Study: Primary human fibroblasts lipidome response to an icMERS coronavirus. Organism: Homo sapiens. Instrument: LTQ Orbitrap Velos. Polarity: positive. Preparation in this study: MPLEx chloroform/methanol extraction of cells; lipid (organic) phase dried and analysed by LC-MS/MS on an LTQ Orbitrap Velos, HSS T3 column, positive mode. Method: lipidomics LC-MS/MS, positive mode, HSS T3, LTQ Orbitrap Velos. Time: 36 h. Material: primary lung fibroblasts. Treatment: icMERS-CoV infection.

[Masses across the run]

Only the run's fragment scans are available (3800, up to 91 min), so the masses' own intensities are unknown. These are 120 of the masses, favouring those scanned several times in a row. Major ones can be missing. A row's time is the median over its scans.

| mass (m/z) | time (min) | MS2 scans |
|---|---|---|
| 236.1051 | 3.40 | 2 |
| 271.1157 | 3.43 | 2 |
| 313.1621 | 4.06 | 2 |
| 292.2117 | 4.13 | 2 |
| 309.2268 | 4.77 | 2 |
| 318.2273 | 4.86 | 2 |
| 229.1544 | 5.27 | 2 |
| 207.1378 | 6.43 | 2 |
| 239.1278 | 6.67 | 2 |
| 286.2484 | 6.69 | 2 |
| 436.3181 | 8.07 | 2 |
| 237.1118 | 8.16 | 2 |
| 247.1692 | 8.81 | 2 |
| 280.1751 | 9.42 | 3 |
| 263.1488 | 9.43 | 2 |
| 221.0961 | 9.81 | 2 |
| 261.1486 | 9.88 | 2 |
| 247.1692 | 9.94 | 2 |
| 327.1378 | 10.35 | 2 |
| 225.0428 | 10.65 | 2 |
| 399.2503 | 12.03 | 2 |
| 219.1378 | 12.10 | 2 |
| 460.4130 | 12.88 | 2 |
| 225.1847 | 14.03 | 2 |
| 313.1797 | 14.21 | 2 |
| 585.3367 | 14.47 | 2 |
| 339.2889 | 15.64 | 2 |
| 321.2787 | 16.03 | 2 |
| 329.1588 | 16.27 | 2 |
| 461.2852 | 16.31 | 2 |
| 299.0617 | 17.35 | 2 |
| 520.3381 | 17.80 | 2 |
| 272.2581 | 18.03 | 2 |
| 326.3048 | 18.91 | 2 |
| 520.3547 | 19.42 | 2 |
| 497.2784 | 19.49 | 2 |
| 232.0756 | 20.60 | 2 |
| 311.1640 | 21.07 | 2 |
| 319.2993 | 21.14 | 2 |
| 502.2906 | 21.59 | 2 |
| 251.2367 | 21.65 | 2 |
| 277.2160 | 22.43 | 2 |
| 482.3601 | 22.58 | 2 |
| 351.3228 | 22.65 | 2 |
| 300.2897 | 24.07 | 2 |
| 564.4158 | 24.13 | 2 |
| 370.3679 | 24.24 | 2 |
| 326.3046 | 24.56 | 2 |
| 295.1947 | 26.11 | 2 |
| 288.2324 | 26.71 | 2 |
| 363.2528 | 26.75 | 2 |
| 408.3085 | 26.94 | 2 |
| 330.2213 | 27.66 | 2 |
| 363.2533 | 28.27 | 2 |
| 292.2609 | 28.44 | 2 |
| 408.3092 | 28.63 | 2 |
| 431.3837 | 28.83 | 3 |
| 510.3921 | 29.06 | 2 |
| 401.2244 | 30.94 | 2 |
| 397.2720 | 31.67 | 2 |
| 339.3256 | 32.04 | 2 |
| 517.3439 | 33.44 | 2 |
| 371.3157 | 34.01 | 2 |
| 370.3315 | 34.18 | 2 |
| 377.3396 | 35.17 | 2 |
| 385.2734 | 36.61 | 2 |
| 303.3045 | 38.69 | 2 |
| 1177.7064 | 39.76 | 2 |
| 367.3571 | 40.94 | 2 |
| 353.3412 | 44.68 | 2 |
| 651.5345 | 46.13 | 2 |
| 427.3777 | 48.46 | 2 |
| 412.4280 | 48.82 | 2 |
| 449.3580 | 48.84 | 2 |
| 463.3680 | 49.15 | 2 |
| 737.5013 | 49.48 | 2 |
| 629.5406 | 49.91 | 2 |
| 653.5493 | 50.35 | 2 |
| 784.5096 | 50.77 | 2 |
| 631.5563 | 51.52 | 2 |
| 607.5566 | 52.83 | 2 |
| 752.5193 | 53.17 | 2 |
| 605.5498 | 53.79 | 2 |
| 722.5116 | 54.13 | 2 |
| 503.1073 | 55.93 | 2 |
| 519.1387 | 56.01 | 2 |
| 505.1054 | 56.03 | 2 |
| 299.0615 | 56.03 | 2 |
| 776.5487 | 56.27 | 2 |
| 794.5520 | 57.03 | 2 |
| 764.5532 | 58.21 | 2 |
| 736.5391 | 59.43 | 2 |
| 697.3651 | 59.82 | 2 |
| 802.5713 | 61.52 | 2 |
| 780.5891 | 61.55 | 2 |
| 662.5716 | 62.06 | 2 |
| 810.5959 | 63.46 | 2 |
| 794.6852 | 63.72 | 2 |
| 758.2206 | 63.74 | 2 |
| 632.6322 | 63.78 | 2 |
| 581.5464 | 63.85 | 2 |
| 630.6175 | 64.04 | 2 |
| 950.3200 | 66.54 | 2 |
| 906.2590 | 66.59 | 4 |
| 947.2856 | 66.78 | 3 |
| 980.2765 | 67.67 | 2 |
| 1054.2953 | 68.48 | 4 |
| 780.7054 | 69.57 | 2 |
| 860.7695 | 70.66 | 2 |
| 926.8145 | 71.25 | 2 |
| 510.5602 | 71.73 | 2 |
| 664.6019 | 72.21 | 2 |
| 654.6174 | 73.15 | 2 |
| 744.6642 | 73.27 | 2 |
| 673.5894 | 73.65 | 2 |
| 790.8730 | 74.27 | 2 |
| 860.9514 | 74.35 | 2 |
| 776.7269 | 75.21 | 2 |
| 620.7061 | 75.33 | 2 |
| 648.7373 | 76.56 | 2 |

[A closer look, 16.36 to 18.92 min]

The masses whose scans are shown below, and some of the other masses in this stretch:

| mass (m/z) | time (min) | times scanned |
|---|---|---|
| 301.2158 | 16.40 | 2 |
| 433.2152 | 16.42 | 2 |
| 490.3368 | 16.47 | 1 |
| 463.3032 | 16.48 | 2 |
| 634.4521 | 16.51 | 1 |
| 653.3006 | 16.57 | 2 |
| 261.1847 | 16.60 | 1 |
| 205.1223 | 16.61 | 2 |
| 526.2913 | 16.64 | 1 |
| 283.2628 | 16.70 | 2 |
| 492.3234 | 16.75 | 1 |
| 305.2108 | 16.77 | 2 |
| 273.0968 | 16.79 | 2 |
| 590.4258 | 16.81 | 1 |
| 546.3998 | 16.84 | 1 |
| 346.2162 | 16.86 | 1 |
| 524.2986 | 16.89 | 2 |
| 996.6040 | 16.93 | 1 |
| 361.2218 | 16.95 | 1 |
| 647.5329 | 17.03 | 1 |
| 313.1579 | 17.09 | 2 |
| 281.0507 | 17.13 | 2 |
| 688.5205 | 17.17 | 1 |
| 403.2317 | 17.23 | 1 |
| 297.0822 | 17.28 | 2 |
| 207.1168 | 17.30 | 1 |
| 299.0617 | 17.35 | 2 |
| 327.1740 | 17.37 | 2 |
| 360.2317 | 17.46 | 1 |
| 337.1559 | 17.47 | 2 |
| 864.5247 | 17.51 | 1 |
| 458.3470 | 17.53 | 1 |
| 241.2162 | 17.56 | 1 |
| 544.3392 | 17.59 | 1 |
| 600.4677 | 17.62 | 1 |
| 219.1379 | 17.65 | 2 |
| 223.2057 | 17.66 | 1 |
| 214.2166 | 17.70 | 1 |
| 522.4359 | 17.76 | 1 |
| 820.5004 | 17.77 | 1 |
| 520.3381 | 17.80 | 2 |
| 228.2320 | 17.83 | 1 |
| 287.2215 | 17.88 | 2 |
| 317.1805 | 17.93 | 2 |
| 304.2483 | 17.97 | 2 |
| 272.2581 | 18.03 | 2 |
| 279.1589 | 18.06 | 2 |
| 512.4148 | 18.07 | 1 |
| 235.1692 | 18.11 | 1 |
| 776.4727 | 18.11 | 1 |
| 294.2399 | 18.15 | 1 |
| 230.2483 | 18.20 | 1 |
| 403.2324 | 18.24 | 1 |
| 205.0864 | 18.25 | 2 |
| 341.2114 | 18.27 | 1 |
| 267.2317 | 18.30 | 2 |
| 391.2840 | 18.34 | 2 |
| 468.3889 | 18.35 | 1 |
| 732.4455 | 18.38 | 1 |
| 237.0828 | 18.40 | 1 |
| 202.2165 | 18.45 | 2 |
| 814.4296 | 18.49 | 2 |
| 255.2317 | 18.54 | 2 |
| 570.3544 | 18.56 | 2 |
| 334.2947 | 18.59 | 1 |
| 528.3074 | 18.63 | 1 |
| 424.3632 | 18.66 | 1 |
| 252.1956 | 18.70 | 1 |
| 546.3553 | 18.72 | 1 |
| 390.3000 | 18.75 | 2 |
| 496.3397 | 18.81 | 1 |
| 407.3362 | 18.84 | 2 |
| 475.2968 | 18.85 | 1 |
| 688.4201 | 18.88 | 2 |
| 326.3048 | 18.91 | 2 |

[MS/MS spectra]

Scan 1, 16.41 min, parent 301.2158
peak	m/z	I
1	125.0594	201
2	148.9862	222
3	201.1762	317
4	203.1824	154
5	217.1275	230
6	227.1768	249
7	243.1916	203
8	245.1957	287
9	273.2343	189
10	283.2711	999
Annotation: Composition C20H29O2+; not identified further. A better scan would help confirm this. Some main peaks are unassigned, so the spectrum may be mixed.

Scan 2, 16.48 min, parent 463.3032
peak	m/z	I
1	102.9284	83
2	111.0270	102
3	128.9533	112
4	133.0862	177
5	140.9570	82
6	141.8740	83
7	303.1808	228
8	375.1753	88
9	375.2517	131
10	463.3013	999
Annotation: Tentative composition C25H44NaO6+. Another ion of the same compound would help confirm this.

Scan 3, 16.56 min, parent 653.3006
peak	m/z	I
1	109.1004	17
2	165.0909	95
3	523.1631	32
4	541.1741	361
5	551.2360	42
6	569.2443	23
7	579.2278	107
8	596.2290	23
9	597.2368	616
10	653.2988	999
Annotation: Neutral losses: C4H8 to 597.2368. By mass alone: 165.0909 C10H13O2+. No formula scored well. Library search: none.

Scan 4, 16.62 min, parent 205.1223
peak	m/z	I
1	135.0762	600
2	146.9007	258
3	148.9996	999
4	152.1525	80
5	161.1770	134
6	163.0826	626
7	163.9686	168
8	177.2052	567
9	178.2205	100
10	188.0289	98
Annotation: Composition C13H17O2+; not identified further. A better scan would help confirm this. Some main peaks are unassigned, so the spectrum may be mixed.

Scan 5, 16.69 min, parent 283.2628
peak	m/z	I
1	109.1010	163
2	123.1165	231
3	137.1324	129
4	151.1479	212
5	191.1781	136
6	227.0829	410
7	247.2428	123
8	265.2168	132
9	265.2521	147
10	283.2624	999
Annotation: Ion C18H35O2+, likely [M+H]+ of C18H34O2; structure open. Estimated probability 0.73.
Peaks: 283.2624: C18H35O2+ precursor; 265.2521: C18H33O+ (H2O lost); 247.2428: C18H31+ (2 H2O lost); 151.1479: C11H19+; 137.1324: C10H17+; 123.1165: C9H15+; 109.1010: C8H13+

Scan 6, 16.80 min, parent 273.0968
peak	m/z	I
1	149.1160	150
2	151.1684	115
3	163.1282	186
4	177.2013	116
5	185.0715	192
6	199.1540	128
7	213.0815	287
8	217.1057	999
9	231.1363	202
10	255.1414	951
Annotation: Tentative composition C12H17O7+. Some main peaks are unassigned, so the spectrum may be mixed.

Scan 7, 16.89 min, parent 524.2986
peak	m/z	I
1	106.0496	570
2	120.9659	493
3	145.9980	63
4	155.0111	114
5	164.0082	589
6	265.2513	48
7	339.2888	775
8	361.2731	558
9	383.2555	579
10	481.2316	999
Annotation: Composition C24H47NO9P+; not identified further. Estimated probability 0.98.
Peaks: 383.2555: C18H40O6P+; 361.2731: C23H37O3+; 339.2888: C21H39O3+; 265.2513: C18H33O+; 155.0111: C3H8O5P+; 106.0496: C3H8NO3+

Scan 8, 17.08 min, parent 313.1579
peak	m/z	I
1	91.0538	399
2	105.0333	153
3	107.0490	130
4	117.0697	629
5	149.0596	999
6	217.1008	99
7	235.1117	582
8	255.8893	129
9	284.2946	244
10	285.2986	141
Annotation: Tentative composition C23H21O+. The call may need more than this one scan. Estimated probability 0.57.
Peaks: 235.1117: C17H15O+ (C6H6 lost); 217.1008: C17H13+ (C6H8O lost); 117.0697: C9H9+; 107.0490: C7H7O+; 105.0333: C7H5O+; 91.0538: C7H7+
Ranked candidates for C23H20O [M+H]+: 1,3,5-triphenylpent-4-en-1-one, O=C(CC(C=Cc1ccccc1)c1ccccc1)c1ccccc1 10%; something else 90%

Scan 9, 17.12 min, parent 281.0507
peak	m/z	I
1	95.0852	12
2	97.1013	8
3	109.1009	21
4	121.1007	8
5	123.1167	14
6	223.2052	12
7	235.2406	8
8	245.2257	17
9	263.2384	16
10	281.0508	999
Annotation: No formula scored well. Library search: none.

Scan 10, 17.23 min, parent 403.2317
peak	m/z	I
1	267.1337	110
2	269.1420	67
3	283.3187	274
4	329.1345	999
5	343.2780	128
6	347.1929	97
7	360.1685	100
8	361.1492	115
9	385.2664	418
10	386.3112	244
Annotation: Tentative composition C20H35O8+. A better scan would help confirm this. Some main peaks are unassigned, so the spectrum may be mixed.

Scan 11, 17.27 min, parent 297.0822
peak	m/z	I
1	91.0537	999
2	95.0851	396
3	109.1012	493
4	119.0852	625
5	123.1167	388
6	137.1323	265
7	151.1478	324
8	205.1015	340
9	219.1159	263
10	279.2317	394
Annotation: By mass alone: 95.0851 C7H11+, 91.0537 C7H7+. No formula scored well. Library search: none.

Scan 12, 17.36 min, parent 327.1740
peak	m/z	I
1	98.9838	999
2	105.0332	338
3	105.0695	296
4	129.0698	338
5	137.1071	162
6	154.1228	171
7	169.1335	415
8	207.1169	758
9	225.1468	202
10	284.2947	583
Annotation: Tentative composition C24H23O+.

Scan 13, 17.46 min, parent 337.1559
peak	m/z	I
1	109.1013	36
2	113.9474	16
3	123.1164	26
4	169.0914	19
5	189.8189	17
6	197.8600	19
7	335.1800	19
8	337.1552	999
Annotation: Tentative composition C23H22NaO+. Another ion of the same compound would help confirm this.

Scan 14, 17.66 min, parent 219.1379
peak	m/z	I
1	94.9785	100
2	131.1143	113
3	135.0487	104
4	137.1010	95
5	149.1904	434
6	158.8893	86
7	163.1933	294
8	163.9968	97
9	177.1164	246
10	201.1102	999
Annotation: Composition C14H19O2+; not identified further. A better scan would help confirm this. Some main peaks are unassigned, so the spectrum may be mixed.

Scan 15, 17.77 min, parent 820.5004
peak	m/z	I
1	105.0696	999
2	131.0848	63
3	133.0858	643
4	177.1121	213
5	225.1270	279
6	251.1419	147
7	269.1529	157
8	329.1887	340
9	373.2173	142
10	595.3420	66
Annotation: By mass alone: 133.0858 C6H13O3+, 131.0848 C10H11+, 105.0696 C8H9+. No formula scored well. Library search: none.

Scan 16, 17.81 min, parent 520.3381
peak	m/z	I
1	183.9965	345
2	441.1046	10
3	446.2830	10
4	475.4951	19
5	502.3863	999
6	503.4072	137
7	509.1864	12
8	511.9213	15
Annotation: Composition C26H51NO7P+; not identified further. A better scan would help confirm this. Some main peaks are unassigned, so the spectrum may be mixed.

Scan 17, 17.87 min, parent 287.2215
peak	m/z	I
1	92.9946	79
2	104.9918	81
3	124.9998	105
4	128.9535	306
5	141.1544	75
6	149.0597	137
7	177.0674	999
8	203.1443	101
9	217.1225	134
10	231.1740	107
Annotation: Tentative composition C16H31O4+. A better scan would help confirm this.

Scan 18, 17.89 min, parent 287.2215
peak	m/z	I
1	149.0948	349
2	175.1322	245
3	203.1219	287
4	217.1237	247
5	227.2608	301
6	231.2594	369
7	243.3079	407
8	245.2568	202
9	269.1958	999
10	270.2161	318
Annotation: Tentative composition C16H31O4+. Some main peaks are unassigned, so the spectrum may be mixed.

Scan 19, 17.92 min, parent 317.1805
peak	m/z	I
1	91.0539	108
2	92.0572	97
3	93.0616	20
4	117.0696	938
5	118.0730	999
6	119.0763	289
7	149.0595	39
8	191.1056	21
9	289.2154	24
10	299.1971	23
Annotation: By mass alone: 117.0696 C9H9+, 91.0539 C7H7+. No formula scored well. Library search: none.

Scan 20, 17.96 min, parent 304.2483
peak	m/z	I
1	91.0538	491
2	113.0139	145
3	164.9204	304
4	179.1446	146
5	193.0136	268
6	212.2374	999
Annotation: Tentative composition C16H34NO4+. Another ion of the same compound would help confirm this. Estimated probability 0.60.
Peaks: 212.2374: C14H30N+ (C2H4O4 lost); 91.0538: C7H7+

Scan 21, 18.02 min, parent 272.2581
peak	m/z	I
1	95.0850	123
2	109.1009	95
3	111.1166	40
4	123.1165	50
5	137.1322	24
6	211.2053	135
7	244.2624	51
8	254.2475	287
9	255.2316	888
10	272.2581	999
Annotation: Ion C16H34NO2+, likely [M+H]+ of C16H33NO2; structure open. Estimated probability 0.95. Class: Organonitrogen compounds.
Peaks: 272.2581: C16H34NO2+ precursor; 255.2316: C16H31O2+ (NH3 lost); 254.2475: C16H32NO+ (H2O lost); 244.2624: C15H34NO+ (CO lost); 211.2053: C14H27O+ (C2H7NO lost); 123.1165: C9H15+; 111.1166: C8H15+; 109.1009: C8H13+; 95.0850: C7H11+

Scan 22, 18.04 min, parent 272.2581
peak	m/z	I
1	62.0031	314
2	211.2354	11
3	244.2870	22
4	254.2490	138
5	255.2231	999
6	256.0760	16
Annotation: Tentative composition C16H34NO2+. Some main peaks are unassigned, so the spectrum may be mixed.

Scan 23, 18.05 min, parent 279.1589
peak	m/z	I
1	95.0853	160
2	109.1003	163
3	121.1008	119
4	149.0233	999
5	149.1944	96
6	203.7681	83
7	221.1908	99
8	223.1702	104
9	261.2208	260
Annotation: Ion C16H23O4+, likely [M+H]+ of C16H22O4; structure open. Estimated probability 0.93. Class: Benzene and substituted derivatives.
Peaks: 149.0233: C8H5O3+; 121.1008: C9H13+; 109.1003: C8H13+; 95.0853: C7H11+

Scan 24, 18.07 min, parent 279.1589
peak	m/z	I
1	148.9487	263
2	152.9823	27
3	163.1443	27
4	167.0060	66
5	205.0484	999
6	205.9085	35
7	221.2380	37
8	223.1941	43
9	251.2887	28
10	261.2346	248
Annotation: Composition C16H23O4+; not identified further. A better scan would help confirm this. Some main peaks are unassigned, so the spectrum may be mixed.

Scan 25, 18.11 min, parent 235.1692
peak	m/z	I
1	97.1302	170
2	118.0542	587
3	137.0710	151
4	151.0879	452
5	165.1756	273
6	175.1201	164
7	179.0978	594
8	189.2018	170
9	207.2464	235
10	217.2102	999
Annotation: Composition C15H23O2+; not identified further. A better scan would help confirm this. Some main peaks are unassigned, so the spectrum may be mixed.

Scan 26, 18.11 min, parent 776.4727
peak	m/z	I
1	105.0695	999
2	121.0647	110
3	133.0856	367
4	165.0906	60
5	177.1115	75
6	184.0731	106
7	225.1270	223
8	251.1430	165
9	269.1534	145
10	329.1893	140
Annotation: By mass alone: 133.0856 C6H13O3+, 121.0647 C8H9O+, 105.0695 C8H9+. No formula scored well. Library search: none.

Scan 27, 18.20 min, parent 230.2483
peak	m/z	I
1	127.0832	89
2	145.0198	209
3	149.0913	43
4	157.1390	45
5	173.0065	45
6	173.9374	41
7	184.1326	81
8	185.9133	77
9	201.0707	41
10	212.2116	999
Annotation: Composition C14H32NO+; not identified further. A better scan would help confirm this.

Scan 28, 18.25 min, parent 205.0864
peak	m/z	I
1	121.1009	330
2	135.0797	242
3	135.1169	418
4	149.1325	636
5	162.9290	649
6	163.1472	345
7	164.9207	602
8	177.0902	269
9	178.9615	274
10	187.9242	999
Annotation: No formula scored well. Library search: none.

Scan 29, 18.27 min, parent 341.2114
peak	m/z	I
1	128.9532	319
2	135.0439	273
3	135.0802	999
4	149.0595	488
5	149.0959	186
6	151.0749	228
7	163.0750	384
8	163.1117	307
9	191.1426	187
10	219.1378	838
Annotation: Ion C22H29O3+, likely [M+H]+ of C22H28O3; structure open. Estimated probability 0.84.
Peaks: 219.1378: C14H19O2+; 191.1426: C13H19O+; 163.1117: C11H15O+; 163.0750: C10H11O2+; 151.0749: C9H11O2+; 149.0959: C10H13O+; 149.0595: C9H9O2+; 135.0802: C9H11O+; 135.0439: C8H7O2+

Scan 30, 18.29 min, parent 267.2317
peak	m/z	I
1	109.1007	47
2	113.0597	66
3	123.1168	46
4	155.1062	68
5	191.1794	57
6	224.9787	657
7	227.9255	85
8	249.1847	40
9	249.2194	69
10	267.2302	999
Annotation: By mass alone: 155.1062 C9H15O2+, 123.1168 C9H15+, 113.0597 C6H9O2+, 109.1007 C8H13+. No formula scored well. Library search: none.

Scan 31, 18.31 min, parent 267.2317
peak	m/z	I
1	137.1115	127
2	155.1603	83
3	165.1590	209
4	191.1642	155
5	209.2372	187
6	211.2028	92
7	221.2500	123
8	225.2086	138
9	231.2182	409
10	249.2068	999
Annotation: Tentative composition C17H31O2+. Some main peaks are unassigned, so the spectrum may be mixed.

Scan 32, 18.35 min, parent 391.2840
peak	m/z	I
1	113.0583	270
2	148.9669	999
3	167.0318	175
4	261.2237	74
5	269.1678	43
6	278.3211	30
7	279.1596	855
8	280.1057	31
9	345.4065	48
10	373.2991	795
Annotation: Ion C24H39O4+, likely [M+H]+ of C24H38O4; structure open. Some main peaks are unassigned, so the spectrum may be mixed.

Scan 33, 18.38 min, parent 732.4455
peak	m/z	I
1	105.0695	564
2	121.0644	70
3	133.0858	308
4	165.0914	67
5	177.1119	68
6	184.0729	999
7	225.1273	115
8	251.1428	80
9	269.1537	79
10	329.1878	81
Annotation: By mass alone: 165.0914 C10H13O2+, 133.0858 C6H13O3+, 121.0644 C8H9O+, 105.0695 C8H9+. No formula scored well. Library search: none.

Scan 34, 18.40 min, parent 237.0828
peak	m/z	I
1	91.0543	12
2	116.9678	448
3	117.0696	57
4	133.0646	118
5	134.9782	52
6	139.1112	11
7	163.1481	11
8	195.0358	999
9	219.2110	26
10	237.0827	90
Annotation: Likely inorganic or metal-containing ion. Estimated probability 0.93.

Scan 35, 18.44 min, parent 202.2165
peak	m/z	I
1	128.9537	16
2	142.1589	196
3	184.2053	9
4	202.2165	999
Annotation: Ion C12H28NO+, likely [M+H]+ of C12H27NO; structure open. Estimated probability 0.87.
Peaks: 202.2165: C12H28NO+ precursor; 184.2053: C12H26N+ (H2O lost); 142.1589: C9H20N+ (C3H8O lost)

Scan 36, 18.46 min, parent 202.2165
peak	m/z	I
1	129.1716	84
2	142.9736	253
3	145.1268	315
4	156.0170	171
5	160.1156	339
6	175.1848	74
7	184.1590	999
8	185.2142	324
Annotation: Tentative composition C12H28NO+. Some main peaks are unassigned, so the spectrum may be mixed.

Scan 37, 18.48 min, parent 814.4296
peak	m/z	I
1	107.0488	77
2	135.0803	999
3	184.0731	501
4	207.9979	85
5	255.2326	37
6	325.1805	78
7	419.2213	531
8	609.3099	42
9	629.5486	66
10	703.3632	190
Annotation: By mass alone: 135.0803 C9H11O+, 107.0488 C7H7O+. No formula scored well. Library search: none.

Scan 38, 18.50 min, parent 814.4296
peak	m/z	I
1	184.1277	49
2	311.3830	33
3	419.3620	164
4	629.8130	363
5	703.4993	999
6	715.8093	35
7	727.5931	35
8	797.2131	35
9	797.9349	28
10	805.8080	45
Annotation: Composition C51H60NO8+; not identified further. A better scan would help confirm this. Some main peaks are unassigned, so the spectrum may be mixed.

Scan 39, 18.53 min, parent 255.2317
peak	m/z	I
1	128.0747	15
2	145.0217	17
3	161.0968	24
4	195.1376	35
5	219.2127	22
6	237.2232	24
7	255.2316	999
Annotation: Ion C16H31O2+, likely [M+H]+ of C16H30O2; structure open.

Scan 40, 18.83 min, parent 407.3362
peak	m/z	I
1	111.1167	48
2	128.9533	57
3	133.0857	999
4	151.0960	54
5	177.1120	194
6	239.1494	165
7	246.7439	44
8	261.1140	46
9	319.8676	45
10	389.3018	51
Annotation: Ion C22H47O6+, likely [M+H]+ of C22H46O6; structure open. Estimated probability 0.96.
Peaks: 239.1494: C10H23O6+; 151.0960: C6H15O4+; 111.1167: C8H15+

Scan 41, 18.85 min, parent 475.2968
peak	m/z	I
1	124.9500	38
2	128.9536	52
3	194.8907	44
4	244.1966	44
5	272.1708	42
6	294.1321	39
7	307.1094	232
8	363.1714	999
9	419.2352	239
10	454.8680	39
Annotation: Tentative composition C28H44O4P+. The call may need more than this one scan. Estimated probability 0.71.
Peaks: 419.2352: C24H36O4P+ (C4H8 lost); 363.1714: C20H28O4P+; 307.1094: C16H20O4P+
Ranked candidates for C28H43O4P [M+H]+: bis(2,4-ditert-butylphenyl) hydrogen phosphate, CC(C)(C)c1ccc(OP(=O)(O)Oc2ccc(C(C)(C)C)cc2C(C)(C)C)c(C(C)(C)C)c1 22%; bis(3,5-ditert-butyl-4-hydroxyphenyl)phosphinic acid, CC(C)(C)c1cc(P(=O)(O)c2cc(C(C)(C)C)c(O)c(C(C)(C)C)c2)cc(C(C)(C)C)c1O 4%; CC(C)(C)c1cc(-c2cc(C(C)(C)C)cc(C(C)(C)C)c2OP(O)O)c(O)c(C(C)(C)C)c1 3%; bis(3,5-ditert-butylphenyl) hydrogen phosphate, CC(C)(C)c1cc(OP(=O)(O)Oc2cc(C(C)(C)C)cc(C(C)(C)C)c2)cc(C(C)(C)C)c1 3%; something else 68%

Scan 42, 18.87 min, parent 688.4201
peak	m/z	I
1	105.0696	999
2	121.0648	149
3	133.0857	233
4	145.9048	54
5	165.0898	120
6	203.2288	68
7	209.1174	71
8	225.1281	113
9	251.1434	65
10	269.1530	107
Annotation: By mass alone: 133.0857 C6H13O3+, 121.0648 C8H9O+, 105.0696 C8H9+. No formula scored well. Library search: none.

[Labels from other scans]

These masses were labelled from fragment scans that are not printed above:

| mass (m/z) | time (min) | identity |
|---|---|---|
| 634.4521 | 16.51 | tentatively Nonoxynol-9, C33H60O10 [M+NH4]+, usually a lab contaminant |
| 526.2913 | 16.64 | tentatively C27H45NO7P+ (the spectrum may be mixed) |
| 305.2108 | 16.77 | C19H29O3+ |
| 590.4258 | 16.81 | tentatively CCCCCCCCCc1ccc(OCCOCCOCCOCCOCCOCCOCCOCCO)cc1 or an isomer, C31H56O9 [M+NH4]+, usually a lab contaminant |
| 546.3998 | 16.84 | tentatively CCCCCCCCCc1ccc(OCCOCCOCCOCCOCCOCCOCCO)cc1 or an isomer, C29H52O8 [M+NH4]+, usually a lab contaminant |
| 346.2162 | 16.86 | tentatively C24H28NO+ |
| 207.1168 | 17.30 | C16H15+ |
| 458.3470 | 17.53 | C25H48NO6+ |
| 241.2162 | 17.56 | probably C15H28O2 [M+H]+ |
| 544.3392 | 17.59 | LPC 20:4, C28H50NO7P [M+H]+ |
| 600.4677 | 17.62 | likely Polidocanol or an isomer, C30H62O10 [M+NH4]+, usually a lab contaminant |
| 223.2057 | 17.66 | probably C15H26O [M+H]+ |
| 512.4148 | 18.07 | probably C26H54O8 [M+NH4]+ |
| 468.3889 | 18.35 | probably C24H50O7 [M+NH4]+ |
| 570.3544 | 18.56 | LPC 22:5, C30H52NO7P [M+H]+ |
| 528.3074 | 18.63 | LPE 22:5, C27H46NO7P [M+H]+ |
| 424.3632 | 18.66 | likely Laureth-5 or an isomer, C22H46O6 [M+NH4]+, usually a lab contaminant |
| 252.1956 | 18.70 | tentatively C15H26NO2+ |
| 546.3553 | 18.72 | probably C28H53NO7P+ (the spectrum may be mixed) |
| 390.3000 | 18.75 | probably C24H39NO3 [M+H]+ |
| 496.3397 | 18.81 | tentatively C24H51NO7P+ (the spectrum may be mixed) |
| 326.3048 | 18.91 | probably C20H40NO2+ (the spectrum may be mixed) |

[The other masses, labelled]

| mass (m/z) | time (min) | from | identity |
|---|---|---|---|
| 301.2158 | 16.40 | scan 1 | probably C20H29O2+ (the spectrum may be mixed) |
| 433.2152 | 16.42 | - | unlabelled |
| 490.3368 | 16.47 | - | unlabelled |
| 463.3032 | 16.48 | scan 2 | tentatively C25H44NaO6+ |
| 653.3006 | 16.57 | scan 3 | unlabelled |
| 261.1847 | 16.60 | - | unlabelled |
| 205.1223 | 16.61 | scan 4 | probably C13H17O2+ (the spectrum may be mixed) |
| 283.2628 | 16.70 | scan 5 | probably C18H34O2 [M+H]+ |
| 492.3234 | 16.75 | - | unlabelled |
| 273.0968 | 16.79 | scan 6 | tentatively C12H17O7+ (the spectrum may be mixed) |
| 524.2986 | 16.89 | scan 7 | C24H47NO9P+ |
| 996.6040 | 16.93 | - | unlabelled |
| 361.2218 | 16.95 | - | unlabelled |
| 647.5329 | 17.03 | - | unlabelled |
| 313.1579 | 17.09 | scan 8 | tentatively C23H21O+ |
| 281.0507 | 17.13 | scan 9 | unlabelled |
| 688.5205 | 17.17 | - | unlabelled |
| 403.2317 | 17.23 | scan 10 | tentatively C20H35O8+ (the spectrum may be mixed) |
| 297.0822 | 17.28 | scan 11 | unlabelled |
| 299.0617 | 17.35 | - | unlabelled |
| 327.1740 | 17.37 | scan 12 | tentatively C24H23O+ |
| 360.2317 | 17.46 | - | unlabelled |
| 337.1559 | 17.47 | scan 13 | tentatively C23H22NaO+ |
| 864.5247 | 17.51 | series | likely a PEG-type polymer or detergent, in a series with steps of C2H4O |
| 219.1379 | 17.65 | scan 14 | probably C14H19O2+ (the spectrum may be mixed) |
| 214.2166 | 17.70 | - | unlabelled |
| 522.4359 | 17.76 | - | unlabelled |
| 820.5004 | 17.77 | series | likely a PEG-type polymer or detergent, in a series with steps of C2H4O |
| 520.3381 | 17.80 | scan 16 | probably C26H51NO7P+ (the spectrum may be mixed) |
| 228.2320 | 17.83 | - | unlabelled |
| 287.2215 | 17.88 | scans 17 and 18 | tentatively C16H31O4+ |
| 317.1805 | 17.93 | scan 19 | unlabelled |
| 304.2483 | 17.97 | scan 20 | tentatively C16H34NO4+ |
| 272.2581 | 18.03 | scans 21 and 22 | probably C16H33NO2 [M+H]+ |
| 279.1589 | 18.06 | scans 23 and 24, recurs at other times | probably C16H22O4 [M+H]+ (perhaps background, or a peak's tail) |
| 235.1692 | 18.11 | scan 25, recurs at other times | probably C15H23O2+ (the spectrum may be mixed) (perhaps background, or a peak's tail) |
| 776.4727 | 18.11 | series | likely a PEG-type polymer or detergent, in a series with steps of C2H4O |
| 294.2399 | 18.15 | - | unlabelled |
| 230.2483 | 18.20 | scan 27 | probably C14H32NO+ |
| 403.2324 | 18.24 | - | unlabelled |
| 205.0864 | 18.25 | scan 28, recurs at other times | unlabelled (perhaps background, or a peak's tail) |
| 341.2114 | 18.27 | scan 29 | probably C22H28O3 [M+H]+ |
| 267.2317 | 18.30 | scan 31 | tentatively C17H31O2+ (the spectrum may be mixed) |
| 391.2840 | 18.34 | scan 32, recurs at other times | probably C24H38O4 [M+H]+ (the spectrum may be mixed) (perhaps background, or a peak's tail) |
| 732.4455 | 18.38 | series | likely a PEG-type polymer or detergent, in a series with steps of C2H4O |
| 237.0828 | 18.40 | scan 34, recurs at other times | probably an inorganic or metal-containing ion (perhaps background, or a peak's tail) |
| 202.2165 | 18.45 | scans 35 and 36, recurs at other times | probably C12H27NO [M+H]+ (perhaps background, or a peak's tail) |
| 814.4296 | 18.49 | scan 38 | probably C51H60NO8+ (the spectrum may be mixed) |
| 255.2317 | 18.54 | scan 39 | probably C16H30O2 [M+H]+ |
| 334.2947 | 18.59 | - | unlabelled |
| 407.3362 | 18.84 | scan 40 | probably C22H46O6 [M+H]+ |
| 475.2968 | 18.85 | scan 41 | tentatively C28H44O4P+ |
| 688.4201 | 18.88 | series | likely a PEG-type polymer or detergent, in a series with steps of C2H4O |